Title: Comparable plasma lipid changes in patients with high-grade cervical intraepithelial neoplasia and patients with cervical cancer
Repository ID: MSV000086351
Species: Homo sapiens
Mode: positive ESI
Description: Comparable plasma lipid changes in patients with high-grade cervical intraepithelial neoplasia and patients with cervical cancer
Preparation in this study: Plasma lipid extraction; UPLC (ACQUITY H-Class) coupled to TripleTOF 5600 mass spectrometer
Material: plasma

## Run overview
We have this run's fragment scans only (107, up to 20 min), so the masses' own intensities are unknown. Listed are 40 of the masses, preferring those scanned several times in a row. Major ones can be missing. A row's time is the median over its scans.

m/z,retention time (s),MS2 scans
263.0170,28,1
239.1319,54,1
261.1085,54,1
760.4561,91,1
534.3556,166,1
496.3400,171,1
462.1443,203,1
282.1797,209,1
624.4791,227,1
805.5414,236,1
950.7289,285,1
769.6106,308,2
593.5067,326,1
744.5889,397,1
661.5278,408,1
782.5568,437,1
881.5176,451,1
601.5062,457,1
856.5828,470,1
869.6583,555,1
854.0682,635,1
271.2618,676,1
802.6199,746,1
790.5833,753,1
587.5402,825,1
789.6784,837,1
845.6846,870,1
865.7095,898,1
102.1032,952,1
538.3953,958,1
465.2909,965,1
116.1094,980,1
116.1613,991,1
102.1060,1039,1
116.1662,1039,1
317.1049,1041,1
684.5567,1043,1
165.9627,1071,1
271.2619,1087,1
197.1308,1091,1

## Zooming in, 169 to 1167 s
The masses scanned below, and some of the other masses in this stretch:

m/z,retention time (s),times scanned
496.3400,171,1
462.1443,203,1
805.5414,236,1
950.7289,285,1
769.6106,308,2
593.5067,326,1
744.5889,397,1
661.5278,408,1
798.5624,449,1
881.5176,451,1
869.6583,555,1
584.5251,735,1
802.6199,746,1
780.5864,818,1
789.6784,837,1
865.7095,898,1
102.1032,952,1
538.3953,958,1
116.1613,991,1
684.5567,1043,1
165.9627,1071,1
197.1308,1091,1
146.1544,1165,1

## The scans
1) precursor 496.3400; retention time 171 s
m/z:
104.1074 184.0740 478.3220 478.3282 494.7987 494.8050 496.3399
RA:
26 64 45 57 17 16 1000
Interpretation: Tentative composition C24H51NO7P+.

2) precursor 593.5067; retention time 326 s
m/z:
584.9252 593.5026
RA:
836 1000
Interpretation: Likely inorganic or metal-containing ion. This scan alone may not settle the call.

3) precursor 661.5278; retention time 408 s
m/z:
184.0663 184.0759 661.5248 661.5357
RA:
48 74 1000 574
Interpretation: Tentatively the lipid SM 31:1;O2 (C36H73N2O6P, [M+H]+).
Peak assignments:
- 184.0759 C12H10NO+
- 661.5248 C36H74N2O6P+ (precursor)
- 661.5357 C36H74N2O6P+ (precursor)

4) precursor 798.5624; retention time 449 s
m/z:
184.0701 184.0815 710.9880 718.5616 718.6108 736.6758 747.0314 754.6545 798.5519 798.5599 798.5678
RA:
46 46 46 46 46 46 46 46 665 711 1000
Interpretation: Tentative composition C44H81NO9P+.

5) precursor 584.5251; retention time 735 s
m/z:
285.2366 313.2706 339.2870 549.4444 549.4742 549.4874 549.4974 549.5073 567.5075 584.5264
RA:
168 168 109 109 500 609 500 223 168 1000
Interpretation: Tentative composition C35H70NO5+. This scan alone may not settle the call.

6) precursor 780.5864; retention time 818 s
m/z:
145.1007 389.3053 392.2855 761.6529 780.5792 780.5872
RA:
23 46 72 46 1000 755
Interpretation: Tentative composition C45H83NO7P+. Likely class: Glycerophospholipids.
Peak assignments:
- 145.1007 C11H13+
- 389.3053 C25H41O3+
- 780.5872 C45H83NO7P+ (precursor)

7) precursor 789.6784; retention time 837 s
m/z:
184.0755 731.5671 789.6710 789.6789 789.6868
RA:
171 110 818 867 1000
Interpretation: Likely formula C45H93N2O6P ([M+H]+, ion C45H94N2O6P+).
Peak assignments:
- 184.0755 C12H10NO+
- 789.6789 C45H94N2O6P+ (precursor)
- 789.6868 C45H94N2O6P+ (precursor)

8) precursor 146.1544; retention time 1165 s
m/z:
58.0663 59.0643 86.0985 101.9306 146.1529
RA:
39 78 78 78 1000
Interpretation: Tentative composition C8H20NO+.

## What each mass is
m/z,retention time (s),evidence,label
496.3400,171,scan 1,tentatively C24H51NO7P+
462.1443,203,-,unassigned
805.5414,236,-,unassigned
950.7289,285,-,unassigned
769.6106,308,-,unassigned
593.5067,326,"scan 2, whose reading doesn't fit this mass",unassigned
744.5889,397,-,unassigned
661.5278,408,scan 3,"tentatively SM 31:1;O2, C36H73N2O6P [M+H]+"
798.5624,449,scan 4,tentatively C44H81NO9P+
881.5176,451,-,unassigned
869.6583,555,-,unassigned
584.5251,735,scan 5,tentatively C35H70NO5+
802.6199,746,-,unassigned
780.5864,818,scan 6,tentatively C45H83NO7P+
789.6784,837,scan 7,probably C45H93N2O6P [M+H]+
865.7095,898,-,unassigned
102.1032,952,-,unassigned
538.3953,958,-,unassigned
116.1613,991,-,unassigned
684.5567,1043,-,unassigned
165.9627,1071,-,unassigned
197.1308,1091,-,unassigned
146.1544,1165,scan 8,tentatively C8H20NO+